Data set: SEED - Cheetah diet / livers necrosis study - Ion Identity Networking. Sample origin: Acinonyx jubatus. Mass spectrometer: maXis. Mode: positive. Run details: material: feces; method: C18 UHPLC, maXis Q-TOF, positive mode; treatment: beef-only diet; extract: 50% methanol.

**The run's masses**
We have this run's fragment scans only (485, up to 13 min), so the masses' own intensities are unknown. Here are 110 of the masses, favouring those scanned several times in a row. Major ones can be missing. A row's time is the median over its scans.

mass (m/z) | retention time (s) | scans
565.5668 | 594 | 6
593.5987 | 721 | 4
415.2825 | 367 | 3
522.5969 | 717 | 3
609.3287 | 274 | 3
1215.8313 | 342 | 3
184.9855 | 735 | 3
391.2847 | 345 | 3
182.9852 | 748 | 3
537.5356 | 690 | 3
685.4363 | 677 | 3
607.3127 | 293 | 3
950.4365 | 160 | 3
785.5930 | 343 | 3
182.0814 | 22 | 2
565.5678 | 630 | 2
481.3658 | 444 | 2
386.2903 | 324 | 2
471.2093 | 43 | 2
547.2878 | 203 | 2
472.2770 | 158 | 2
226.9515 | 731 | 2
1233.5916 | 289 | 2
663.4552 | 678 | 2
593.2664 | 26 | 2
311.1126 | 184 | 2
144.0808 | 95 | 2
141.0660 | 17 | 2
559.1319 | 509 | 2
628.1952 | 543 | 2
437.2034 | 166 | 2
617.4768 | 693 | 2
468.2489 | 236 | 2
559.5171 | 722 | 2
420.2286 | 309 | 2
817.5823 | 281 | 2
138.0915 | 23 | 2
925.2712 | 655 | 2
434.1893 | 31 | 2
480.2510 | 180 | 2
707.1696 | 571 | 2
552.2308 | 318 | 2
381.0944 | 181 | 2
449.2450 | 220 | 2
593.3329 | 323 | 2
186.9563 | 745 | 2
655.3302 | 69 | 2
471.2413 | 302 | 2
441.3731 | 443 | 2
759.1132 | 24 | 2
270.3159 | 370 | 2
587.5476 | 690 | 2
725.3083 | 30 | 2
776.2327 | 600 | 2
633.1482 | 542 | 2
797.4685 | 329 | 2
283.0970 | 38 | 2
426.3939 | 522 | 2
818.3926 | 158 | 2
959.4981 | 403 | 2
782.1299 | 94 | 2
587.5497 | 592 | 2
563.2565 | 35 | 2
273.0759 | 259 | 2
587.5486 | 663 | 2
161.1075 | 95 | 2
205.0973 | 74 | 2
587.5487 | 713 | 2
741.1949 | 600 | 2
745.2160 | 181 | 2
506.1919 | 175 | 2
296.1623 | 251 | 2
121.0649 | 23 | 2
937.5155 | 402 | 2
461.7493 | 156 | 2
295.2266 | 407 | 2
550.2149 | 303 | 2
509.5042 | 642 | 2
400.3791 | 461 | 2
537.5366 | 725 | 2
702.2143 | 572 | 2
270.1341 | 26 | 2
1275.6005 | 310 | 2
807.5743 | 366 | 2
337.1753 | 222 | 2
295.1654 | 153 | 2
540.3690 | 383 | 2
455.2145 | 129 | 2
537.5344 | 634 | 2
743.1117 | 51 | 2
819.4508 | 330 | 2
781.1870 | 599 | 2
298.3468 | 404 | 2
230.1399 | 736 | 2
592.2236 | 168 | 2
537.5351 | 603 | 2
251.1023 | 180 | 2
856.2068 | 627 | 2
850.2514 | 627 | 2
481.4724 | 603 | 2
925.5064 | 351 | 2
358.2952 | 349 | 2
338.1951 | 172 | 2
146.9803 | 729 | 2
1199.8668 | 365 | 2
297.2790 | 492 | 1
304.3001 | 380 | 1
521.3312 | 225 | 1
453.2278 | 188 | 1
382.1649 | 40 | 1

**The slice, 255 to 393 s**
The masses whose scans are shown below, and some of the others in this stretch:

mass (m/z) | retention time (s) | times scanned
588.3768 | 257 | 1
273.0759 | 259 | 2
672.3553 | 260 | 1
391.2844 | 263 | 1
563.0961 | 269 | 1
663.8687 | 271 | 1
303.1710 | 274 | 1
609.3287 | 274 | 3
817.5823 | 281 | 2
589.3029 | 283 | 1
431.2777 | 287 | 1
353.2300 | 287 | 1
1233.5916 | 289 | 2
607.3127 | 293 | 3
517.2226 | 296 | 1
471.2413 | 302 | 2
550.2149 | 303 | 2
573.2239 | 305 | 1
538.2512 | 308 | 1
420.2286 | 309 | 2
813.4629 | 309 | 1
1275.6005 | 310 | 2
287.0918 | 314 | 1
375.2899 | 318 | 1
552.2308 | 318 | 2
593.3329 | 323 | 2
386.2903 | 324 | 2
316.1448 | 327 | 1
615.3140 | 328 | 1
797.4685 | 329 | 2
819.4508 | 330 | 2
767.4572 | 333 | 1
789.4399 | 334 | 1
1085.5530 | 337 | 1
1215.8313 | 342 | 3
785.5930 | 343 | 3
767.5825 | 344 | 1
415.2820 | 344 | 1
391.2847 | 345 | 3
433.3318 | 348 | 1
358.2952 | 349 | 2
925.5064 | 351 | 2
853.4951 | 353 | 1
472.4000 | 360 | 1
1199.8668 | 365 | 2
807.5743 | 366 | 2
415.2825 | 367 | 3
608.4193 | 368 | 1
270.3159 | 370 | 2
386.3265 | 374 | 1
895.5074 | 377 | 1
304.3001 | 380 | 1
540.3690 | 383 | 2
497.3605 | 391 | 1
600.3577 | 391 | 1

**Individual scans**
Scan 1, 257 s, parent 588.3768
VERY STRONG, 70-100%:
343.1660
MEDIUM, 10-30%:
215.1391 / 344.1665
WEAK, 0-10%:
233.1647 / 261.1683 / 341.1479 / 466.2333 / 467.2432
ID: Likely formula C31H49N5O6 ([M+H]+, ion C31H50N5O6+). Confidence 0.92.
Peak assignments: 343.1660 C19H23N2O4+ | 215.1391 C10H19N2O3+
Structure candidates for C31H49N5O6 [M+H]+, most likely first: CCC(C)C(NC(=O)C(N)Cc1ccccc1)C(=O)NC(C(=O)N1CCCC1C(=O)NC(C(=O)O)C(C)C)C(C)CC (in silico) (0.07) | CC(C)CC(NC(=O)C(N)Cc1ccccc1)C(=O)NC(CC(C)C)C(=O)N1CCCC1C(=O)NC(C(=O)O)C(C)C (in silico) (0.05) | not listed (0.88)

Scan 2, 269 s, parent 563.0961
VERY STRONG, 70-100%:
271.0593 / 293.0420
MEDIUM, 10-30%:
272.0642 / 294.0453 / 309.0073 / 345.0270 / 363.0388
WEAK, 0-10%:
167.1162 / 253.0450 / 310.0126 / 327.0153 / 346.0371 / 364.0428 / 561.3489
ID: Ion formula C30H20NaO10+; adduct and structure open.

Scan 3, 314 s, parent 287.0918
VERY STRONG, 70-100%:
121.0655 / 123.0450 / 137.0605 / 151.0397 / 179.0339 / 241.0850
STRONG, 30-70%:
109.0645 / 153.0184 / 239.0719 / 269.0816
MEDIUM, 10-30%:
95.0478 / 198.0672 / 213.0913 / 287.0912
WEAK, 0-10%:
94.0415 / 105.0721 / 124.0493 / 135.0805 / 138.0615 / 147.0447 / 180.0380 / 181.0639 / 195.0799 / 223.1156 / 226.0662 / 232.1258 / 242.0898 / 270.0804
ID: Likely formula C16H14O5 ([M+H]+, ion C16H15O5+). Confidence 0.97.
Peak assignments: 287.0912 precursor | 269.0816 C16H13O4+ (loss of H2O) | 213.0913 C14H13O2+ (loss of C2H2O3) | 198.0672 C13H10O2+• | 195.0799 C14H11O+ (loss of C2H4O4) | 179.0339 C9H7O4+ (loss of C7H8O) | 153.0184 C7H5O4+ (loss of C9H10O) | 151.0397 C8H7O3+ (loss of C8H8O2) | 147.0447 C9H7O2+ (loss of C7H8O3) | 137.0605 C8H9O2+ (loss of C8H6O3) | 135.0805 C9H11O+ (loss of C7H4O4) | 123.0450 C7H7O2+ (loss of C9H8O3) | 121.0655 C8H9O+ (loss of C8H6O4) | 109.0645 C7H9O+ (loss of C9H6O4)
Structure candidates for C16H14O5 [M+H]+, most likely first: 2,3-dihydrobiochanin A, COc1ccc(C2COc3cc(O)cc(O)c3C2=O)cc1 (0.47) | not listed (0.53)

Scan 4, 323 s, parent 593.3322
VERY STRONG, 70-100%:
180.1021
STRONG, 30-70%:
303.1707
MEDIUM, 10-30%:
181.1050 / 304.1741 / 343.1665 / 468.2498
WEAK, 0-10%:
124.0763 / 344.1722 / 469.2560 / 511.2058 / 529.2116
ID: [M+H]+ of C33H44N4O6; best candidate, uncertain: Urobilinogen, CCC1=C(C)C(Cc2[nH]c(Cc3[nH]c(CC4NC(=O)C(C)=C4CC)c(C)c3CCC(=O)O)c(CCC(=O)O)c2C)NC1=O. Confidence 0.65. Likely class: Tetrapyrroles and derivatives.
Peak assignments: 468.2498 C26H34N3O5+ (loss of C7H11NO) | 343.1665 C19H23N2O4+ | 303.1707 C17H23N2O3+ | 180.1021 C10H14NO2+ | 124.0763 C7H10NO+
Structure candidates for C33H44N4O6 [M+H]+, most likely first: Urobilinogen, CCC1=C(C)C(Cc2[nH]c(Cc3[nH]c(CC4NC(=O)C(C)=C4CC)c(C)c3CCC(=O)O)c(CCC(=O)O)c2C)NC1=O (0.65) | CCC1=C(C)C(Cc2[nH]c(Cc3[nH]c(CC4NC(=O)C(CC)=C4C)c(C)c3CCC(=O)O)c(CCC(=O)O)c2C)NC1=O (0.06) | not listed (0.29)

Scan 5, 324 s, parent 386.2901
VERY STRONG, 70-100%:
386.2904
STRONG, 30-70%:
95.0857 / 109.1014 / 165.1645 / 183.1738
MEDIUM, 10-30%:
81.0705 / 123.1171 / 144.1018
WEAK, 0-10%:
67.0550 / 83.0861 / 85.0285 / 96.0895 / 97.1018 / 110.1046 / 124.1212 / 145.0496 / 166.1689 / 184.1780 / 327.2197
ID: Likely formula C21H39NO5 ([M+H]+, ion C21H40NO5+). Confidence 0.85.
Peak assignments: 386.2904 precursor | 183.1738 C12H23O+ | 165.1645 C12H21+ | 145.0496 C6H9O4+ | 144.1018 C7H14NO2+ | 123.1171 C9H15+ | 109.1014 C8H13+ | 97.1018 C7H13+ | 95.0857 C7H11+ | 85.0285 C4H5O2+ | 83.0861 C6H11+ | 81.0705 C6H9+ | 67.0550 C5H7+

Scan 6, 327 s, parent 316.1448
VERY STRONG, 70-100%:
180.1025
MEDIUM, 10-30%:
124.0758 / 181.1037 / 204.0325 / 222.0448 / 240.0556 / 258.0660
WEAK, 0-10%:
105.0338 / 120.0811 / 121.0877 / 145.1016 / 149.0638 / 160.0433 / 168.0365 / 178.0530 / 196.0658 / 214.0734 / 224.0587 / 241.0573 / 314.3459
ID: Probably not a sample metabolite as such: calcium adduct ion, CaC13H26NO5+. Confidence 0.51.

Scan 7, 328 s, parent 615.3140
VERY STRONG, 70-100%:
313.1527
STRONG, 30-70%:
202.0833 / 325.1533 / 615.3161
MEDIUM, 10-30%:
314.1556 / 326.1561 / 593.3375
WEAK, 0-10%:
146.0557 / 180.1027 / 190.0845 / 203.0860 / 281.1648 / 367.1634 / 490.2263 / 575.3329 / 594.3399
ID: Elutes with scan 4, and together they fit one molecule, C33H44N4O6, as [M+H]+ there and [M+Na]+ here. Likely Urobilinogen, CCC1=C(C)C(Cc2[nH]c(Cc3[nH]c(CC4NC(=O)C(C)=C4CC)c(C)c3CCC(=O)O)c(CCC(=O)O)c2C)NC1=O (C33H44N4O6, [M+Na]+). Confidence 0.71. Likely class: Tetrapyrroles and derivatives.
Peak assignments: 615.3161 precursor | 325.1533 C17H22N2NaO3+ | 313.1527 C16H22N2NaO3+ | 281.1648 C18H21N2O+ | 146.0557 C4H8N3O3+
Structure candidates for C33H44N4O6 [M+Na]+, most likely first: Urobilinogen, CCC1=C(C)C(Cc2[nH]c(Cc3[nH]c(CC4NC(=O)C(C)=C4CC)c(C)c3CCC(=O)O)c(CCC(=O)O)c2C)NC1=O (0.71) | CCC1=C(C)C(Cc2[nH]c(Cc3[nH]c(CC4NC(=O)C(CC)=C4C)c(C)c3CCC(=O)O)c(CCC(=O)O)c2C)NC1=O (0.08) | not listed (0.21)

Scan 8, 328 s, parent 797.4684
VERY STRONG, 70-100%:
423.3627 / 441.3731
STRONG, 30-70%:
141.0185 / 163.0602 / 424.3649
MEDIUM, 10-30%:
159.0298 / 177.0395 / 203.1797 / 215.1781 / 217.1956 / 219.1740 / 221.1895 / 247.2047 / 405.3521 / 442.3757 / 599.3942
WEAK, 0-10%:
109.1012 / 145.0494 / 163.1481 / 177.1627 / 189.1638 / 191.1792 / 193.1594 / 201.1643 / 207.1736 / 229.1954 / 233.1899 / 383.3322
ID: [M+H]+ of C42H68O14; a weak lead is Soyasaponin III, CC1(C)CC(O)C2(C)CCC3(C)C(=CCC4C5(C)CCC(OC6OC(C(=O)O)C(O)C(O)C6OC6OC(CO)C(O)C(O)C6O)C(C)(CO)C5CCC43C)C2C1 or something close to it. Confidence 0.69. Likely class: Prenol lipids.
Peak assignments: 599.3942 C36H55O7+ (loss of C6H14O7) | 441.3731 C30H49O2+ | 423.3627 C30H47O+ | 405.3521 C30H45+ | 383.3322 C27H43O+ | 233.1899 C16H25O+ | 229.1954 C17H25+ | 221.1895 C15H25O+ | 219.1740 C15H23O+ | 217.1956 C16H25+ | 207.1736 C14H23O+ | 203.1797 C15H23+ | 201.1643 C15H21+ | 193.1594 C13H21O+ | 191.1792 C14H23+ | 189.1638 C14H21+ | 177.0395 C6H9O6+ | 163.1481 C12H19+ | 163.0602 C6H11O5+ | 159.0298 C6H7O5+ | 145.0494 C6H9O4+ | 141.0185 C6H5O4+ | 109.1012 C8H13+

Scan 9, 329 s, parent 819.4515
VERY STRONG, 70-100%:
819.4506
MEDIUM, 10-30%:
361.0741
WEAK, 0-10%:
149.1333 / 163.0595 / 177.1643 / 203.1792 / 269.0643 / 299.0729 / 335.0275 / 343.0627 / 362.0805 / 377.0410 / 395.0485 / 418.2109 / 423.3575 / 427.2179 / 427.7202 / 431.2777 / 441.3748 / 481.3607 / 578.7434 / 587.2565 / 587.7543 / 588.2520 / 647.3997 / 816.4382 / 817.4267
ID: Comes out with scan 8, and the two masses fit one molecule, C42H68O14, as [M+H]+ there and [M+Na]+ here. [M+Na]+ of C42H68O14; a weak lead is Soyasaponin III, CC1(C)CC(O)C2(C)CCC3(C)C(=CCC4C5(C)CCC(OC6OC(C(=O)O)C(O)C(O)C6OC6OC(CO)C(O)C(O)C6O)C(C)(CO)C5CCC43C)C2C1 or something close to it. Confidence 0.52.
Peak assignments: 819.4506 precursor | 431.2777 C24H40NaO5+ | 427.2179 C18H35O11+ | 361.0741 C12H18NaO11+ | 343.0627 C12H16NaO10+ | 299.0729 C11H16NaO8+ | 269.0643 C10H14NaO7+ | 203.1792 C15H23+ | 177.1643 C13H21+ | 163.0595 C6H11O5+ | 149.1333 C11H17+

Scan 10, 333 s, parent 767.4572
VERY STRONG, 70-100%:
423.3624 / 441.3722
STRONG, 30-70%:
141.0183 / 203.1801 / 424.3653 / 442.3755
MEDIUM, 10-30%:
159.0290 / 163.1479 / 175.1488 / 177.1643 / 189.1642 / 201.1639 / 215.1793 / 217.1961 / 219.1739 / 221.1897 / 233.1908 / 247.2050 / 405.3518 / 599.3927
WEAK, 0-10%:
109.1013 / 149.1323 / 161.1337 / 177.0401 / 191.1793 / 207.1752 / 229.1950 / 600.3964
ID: [M+H]+ of C41H66O13; probably Soyasaponin IV, CC1(C)CC(O)C2(C)CCC3(C)C(=CCC4C5(C)CCC(OC6OC(C(=O)O)C(O)C(O)C6OC6OCC(O)C(O)C6O)C(C)(CO)C5CCC43C)C2C1 or a near isomer. Confidence 0.85.
Peak assignments: 599.3927 C36H55O7+ (loss of C5H12O6) | 441.3722 C30H49O2+ | 423.3624 C30H47O+ | 405.3518 C30H45+ | 247.2050 C17H27O+ | 233.1908 C16H25O+ | 229.1950 C17H25+ | 221.1897 C15H25O+ | 219.1739 C15H23O+ | 217.1961 C16H25+ | 215.1793 C16H23+ | 207.1752 C14H23O+ | 203.1801 C15H23+ | 201.1639 C15H21+ | 191.1793 C14H23+ | 189.1642 C14H21+ | 177.1643 C13H21+ | 177.0401 C6H9O6+ | 175.1488 C13H19+ | 163.1479 C12H19+ | 159.0290 C6H7O5+ | 149.1323 C11H17+ | 141.0183 C6H5O4+ | 109.1013 C8H13+
Structure candidates for C41H66O13 [M+H]+, most likely first: Soyasaponin IV, CC1(C)CC(O)C2(C)CCC3(C)C(=CCC4C5(C)CCC(OC6OC(C(=O)O)C(O)C(O)C6OC6OCC(O)C(O)C6O)C(C)(CO)C5CCC43C)C2C1 (0.31) | CC1(C)CC(O)C2(C)CCC3(C)C(=CCC4C5(C)CCC(OC6OC(C(=O)O)C(O)C(O)C6OC6OC(CO)C(O)C6O)C(C)(CO)C5CCC43C)C2C1 (0.05) | not listed (0.64)

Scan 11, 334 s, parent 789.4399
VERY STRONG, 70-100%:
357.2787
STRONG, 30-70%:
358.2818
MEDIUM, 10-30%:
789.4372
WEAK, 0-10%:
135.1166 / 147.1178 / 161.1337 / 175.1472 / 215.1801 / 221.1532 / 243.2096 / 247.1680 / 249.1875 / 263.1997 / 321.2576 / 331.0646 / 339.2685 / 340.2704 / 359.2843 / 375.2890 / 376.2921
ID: Comes out with scan 10, and the two masses fit one molecule, C41H66O13, as [M+H]+ there and [M+Na]+ here. The ion is then C41H66NaO13+.
Peak assignments: 789.4372 precursor | 375.2890 C24H39O3+ | 357.2787 C24H37O2+ | 339.2685 C24H35O+ | 331.0646 C11H16NaO10+ | 321.2576 C24H33+ | 135.1166 C10H15+

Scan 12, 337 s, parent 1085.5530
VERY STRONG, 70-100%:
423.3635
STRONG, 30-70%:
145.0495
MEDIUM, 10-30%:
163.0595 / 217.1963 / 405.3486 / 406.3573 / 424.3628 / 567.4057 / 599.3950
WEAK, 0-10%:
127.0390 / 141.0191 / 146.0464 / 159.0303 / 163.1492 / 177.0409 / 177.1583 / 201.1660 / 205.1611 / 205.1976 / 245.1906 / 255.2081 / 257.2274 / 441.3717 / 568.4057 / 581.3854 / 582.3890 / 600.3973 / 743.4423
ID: [M+H]+ of C54H84O22; a weak lead is CC1=C(O)C(=O)CC(OC2CC(C)(C)CC3C4=CCC5C6(C)CCC(OC7OC(C(=O)O)C(O)C(O)C7OC7OC(CO)C(O)C(O)C7OC7OC(CO)C(O)C(O)C7O)C(C)(CO)C6CCC5(C)C4(C)CCC23C)O1 or something close to it. Confidence 0.69. Likely class: Prenol lipids.
Peak assignments: 743.4423 C35H67O16+ | 599.3950 C36H55O7+ | 441.3717 C30H49O2+ | 423.3635 C30H47O+ | 257.2274 C19H29+ | 245.1906 C17H25O+ | 163.1492 C12H19+ | 163.0595 C6H11O5+ | 145.0495 C6H9O4+ | 141.0191 C6H5O4+ | 127.0390 C6H7O3+

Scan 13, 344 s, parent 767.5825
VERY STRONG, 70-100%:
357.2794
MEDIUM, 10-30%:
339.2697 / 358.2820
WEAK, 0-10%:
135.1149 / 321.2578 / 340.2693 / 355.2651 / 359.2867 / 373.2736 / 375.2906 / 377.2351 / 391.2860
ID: Likely formula C48H78O7 ([M+H]+, ion C48H79O7+). Confidence 0.89. Likely class: Steroids and steroid derivatives.
Peak assignments: 375.2906 C24H39O3+ | 373.2736 C24H37O3+ | 357.2794 C24H37O2+ | 339.2697 C24H35O+
Structure candidates for C48H78O7 [M+H]+, most likely first: CC(CCC(=O)OC1CCC2(C)C(C1)CC(O)C1C2CCC2(C)C(C(C)CCC(=O)O)CCC12)C1CCC2C3C(O)CC4CC(O)CCC4(C)C3CCC12C (0.12) | CC(CCC(=O)OC1CCC2(C)C(CCC3C2CC(O)C2(C)C(C(C)CCC(=O)O)CCC32)C1)C1CCC2C3CCC4CC(O)CCC4(C)C3CC(O)C12C (0.08) | CC(CCC(=O)O)C1CCC2C3C(O)CC4CC(OC(=O)CCC(C)C5CCC6C7CCC8CC(O)CCC8(C)C7CC(O)C56C)CCC4(C)C3CCC12C (0.03) | CC(CCC(=O)OC1CCC2(C)C(C1)CC(O)C1C2CCC2(C)C(C(C)CCC(=O)O)CCC12)C1CCC2C3CC(O)C4CC(O)CCC4(C)C3CCC12C (0.03) | CC(CCC(=O)OC1CC2CC(O)CCC2(C)C2CCC3(C)C(C(C)CCC(=O)O)CCC3C12)C1CCC2C3C(O)CC4CC(O)CCC4(C)C3CCC12C (0.03) | not listed (0.71)

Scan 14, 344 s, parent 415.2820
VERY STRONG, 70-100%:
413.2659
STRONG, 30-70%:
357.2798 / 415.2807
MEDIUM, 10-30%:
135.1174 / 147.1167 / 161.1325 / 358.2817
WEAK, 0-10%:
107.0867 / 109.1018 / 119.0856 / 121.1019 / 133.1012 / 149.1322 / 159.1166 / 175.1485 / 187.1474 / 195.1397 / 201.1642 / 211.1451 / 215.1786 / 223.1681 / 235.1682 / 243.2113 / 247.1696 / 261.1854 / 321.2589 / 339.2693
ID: Ion formula C24H40NaO4+; adduct and structure open.

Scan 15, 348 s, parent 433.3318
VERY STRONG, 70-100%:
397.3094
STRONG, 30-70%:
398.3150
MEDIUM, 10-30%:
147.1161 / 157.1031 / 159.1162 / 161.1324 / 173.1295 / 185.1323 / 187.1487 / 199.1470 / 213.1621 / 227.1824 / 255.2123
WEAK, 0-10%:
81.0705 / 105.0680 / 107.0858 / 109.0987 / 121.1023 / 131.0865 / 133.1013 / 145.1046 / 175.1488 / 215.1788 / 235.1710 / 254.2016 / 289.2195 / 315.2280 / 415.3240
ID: Ion formula C27H45O4+; adduct and structure open. Confidence 0.98. Likely class: Steroids and steroid derivatives. A better scan would help confirm this.
Peak assignments: 397.3094 C27H41O2+ (loss of 2 H2O) | 215.1788 C16H23+ | 187.1487 C14H19+ | 185.1323 C14H17+ | 175.1488 C13H19+ | 161.1324 C12H17+ | 159.1162 C12H15+ | 147.1161 C11H15+ | 133.1013 C10H13+ | 131.0865 C10H11+ | 121.1023 C9H13+ | 107.0858 C8H11+ | 81.0705 C6H9+

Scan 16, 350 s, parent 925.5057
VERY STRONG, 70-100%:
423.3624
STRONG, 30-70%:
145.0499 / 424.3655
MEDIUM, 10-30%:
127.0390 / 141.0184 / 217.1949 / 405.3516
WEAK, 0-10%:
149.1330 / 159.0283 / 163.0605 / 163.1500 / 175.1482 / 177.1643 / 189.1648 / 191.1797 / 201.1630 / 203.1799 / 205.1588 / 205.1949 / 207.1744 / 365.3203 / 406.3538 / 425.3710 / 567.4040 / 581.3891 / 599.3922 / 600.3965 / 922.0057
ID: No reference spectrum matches. No confident formula. By mass alone: 163.0605 C6H11O5+, 145.0499 C6H9O4+, 141.0184 C6H5O4+, 127.0390 C6H7O3+.

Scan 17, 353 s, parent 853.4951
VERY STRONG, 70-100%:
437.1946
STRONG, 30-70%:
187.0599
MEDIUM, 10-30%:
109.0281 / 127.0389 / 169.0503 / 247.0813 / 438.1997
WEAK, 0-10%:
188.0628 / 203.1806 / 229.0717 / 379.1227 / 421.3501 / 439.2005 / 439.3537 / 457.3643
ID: Likely formula C45H72O15 ([M+H]+, ion C45H73O15+). Confidence 0.83. Likely class: Prenol lipids.
Peak assignments: 437.1946 C26H29O6+ | 247.0813 C10H15O7+ | 229.0717 C10H13O6+ | 187.0599 C8H11O5+ | 169.0503 C8H9O4+ | 127.0389 C6H7O3+ | 109.0281 C6H5O2+

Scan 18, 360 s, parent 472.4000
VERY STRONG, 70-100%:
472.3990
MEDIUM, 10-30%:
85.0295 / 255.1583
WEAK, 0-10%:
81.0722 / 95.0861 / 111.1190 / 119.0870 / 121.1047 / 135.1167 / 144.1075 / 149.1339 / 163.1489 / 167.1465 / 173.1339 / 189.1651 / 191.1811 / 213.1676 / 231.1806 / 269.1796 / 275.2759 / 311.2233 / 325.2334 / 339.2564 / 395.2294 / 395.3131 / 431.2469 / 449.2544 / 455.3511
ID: Ion formula probably C27H54NO5+. A better scan would help confirm this.

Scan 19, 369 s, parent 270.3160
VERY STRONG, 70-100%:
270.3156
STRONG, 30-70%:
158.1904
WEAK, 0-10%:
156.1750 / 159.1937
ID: Likely Dimethyldioctylammonium, CCCCCCCC[N+](C)(C)CCCCCCCC (C18H40N, [M]+). Confidence 0.83. Likely class: Organonitrogen compounds.
Peak assignments: 270.3156 precursor | 158.1904 C10H24N+ (loss of C8H16) | 156.1750 C10H22N+ (loss of C8H18)
Structure candidates for C18H40N [M]+, most likely first: Dimethyldioctylammonium, CCCCCCCC[N+](C)(C)CCCCCCCC (0.83) | not listed (0.17)

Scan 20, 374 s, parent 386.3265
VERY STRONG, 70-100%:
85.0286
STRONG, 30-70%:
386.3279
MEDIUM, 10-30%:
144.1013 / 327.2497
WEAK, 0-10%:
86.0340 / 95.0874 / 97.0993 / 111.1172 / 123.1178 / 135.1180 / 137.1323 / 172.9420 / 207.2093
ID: Ion formula C22H44NO4+; adduct and structure open. A better scan would help confirm this. Confidence 0.95.
Peak assignments: 386.3279 precursor | 144.1013 C7H14NO2+ | 123.1178 C9H15+ | 111.1172 C8H15+ | 85.0286 C4H5O2+

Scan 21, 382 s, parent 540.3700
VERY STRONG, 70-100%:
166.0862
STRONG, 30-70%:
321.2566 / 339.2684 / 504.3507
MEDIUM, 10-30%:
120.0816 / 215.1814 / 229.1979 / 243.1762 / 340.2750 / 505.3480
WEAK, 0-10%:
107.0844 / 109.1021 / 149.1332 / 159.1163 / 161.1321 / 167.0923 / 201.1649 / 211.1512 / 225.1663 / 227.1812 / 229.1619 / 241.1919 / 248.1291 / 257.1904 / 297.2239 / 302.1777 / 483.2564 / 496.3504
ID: Likely Phe-DCA, CC(CCC(=O)NC(Cc1ccccc1)C(=O)O)C1CCC2C3CCC4CC(O)CCC4(C)C3CC(O)C12C (C33H49NO5, [M+H]+).

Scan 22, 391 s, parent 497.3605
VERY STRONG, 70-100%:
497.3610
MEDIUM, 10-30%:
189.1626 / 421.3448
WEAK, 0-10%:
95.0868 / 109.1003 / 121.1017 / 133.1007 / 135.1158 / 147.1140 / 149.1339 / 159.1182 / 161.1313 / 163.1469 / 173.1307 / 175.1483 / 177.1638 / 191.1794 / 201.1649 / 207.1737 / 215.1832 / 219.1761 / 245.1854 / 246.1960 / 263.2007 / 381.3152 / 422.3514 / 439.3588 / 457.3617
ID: Ion formula probably C30H50NaO4+. A better scan would help confirm this.

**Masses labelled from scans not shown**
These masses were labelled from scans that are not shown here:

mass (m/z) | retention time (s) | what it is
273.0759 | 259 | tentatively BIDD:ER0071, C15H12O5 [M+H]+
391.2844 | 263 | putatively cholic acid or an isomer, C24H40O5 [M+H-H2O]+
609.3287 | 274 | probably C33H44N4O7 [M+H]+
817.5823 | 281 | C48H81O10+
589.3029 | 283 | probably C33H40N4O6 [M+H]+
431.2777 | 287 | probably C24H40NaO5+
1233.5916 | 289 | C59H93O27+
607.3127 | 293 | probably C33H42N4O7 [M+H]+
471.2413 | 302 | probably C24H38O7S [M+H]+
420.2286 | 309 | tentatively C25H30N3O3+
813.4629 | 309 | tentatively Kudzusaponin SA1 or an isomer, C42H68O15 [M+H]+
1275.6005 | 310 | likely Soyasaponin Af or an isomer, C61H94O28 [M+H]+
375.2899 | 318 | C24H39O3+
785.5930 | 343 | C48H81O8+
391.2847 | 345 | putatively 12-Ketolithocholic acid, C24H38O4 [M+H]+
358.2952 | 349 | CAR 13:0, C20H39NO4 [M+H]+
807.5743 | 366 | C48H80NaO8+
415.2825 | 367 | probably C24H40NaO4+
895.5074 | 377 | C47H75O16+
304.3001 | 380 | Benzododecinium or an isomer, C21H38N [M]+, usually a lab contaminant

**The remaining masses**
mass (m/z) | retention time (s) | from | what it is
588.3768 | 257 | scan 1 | probably C31H49N5O6 [M+H]+
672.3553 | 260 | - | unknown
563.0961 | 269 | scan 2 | probably C30H20NaO10+
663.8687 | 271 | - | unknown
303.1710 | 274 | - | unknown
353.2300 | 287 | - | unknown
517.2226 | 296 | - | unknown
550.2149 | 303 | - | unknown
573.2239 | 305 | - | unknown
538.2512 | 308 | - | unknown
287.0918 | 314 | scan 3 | probably C16H14O5 [M+H]+
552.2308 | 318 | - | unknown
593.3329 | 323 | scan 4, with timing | probably [M+H]+ of the molecule that gives 615.3140 (likely Urobilinogen)
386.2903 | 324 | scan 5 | probably C21H39NO5 [M+H]+
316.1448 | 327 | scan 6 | probably a calcium adduct ion
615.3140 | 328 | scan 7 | likely Urobilinogen, C33H44N4O6 [M+Na]+
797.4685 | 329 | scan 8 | tentatively Soyasaponin III or an isomer, C42H68O14 [M+H]+
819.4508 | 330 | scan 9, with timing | probably [M+Na]+ of the molecule that gives 797.4685 (tentatively Soyasaponin III or an isomer)
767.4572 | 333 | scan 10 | likely Soyasaponin IV or an isomer, C41H66O13 [M+H]+
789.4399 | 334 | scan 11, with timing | probably [M+Na]+ of the molecule that gives 767.4572 (likely Soyasaponin IV or an isomer)
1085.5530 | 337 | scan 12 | tentatively CC1=C(O)C(=O)CC(OC2CC(C)(C)CC3C4=CCC5C6(C)CCC(OC7OC(C(=O)O)C(O)C(O)C7OC7OC(CO)C(O)C(O)C7OC7OC(CO)C(O)C(O)C7O)C(C)(CO)C6CCC5(C)C4(C)CCC23C)O1 or an isomer, C54H84O22 [M+H]+
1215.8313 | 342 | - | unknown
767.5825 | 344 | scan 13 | probably C48H78O7 [M+H]+
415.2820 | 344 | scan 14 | probably C24H40NaO4+
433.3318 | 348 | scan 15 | probably C27H45O4+
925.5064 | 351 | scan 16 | unknown
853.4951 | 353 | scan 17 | probably C45H72O15 [M+H]+
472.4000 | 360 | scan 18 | tentatively C27H54NO5+
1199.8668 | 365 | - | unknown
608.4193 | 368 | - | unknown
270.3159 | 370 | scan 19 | likely Dimethyldioctylammonium, C18H40N [M]+, usually a lab contaminant
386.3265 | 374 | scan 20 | probably C22H44NO4+
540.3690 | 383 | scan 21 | likely Phe-DCA, C33H49NO5 [M+H]+
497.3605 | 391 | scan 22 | tentatively C30H50NaO4+
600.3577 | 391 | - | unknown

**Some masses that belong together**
- At 328 s, 2 masses probably come from one molecule, likely Urobilinogen (C33H44N4O6): 615.3140 [M+Na]+ and 593.3329 [M+H]+.
- At 329 s, 2 masses probably come from one molecule, tentatively Soyasaponin III or an isomer (C42H68O14): 797.4685 [M+H]+ and 819.4508 [M+Na]+.
- At 333 s, 2 masses probably come from one molecule, likely Soyasaponin IV or an isomer (C41H66O13): 767.4572 [M+H]+ and 789.4399 [M+Na]+.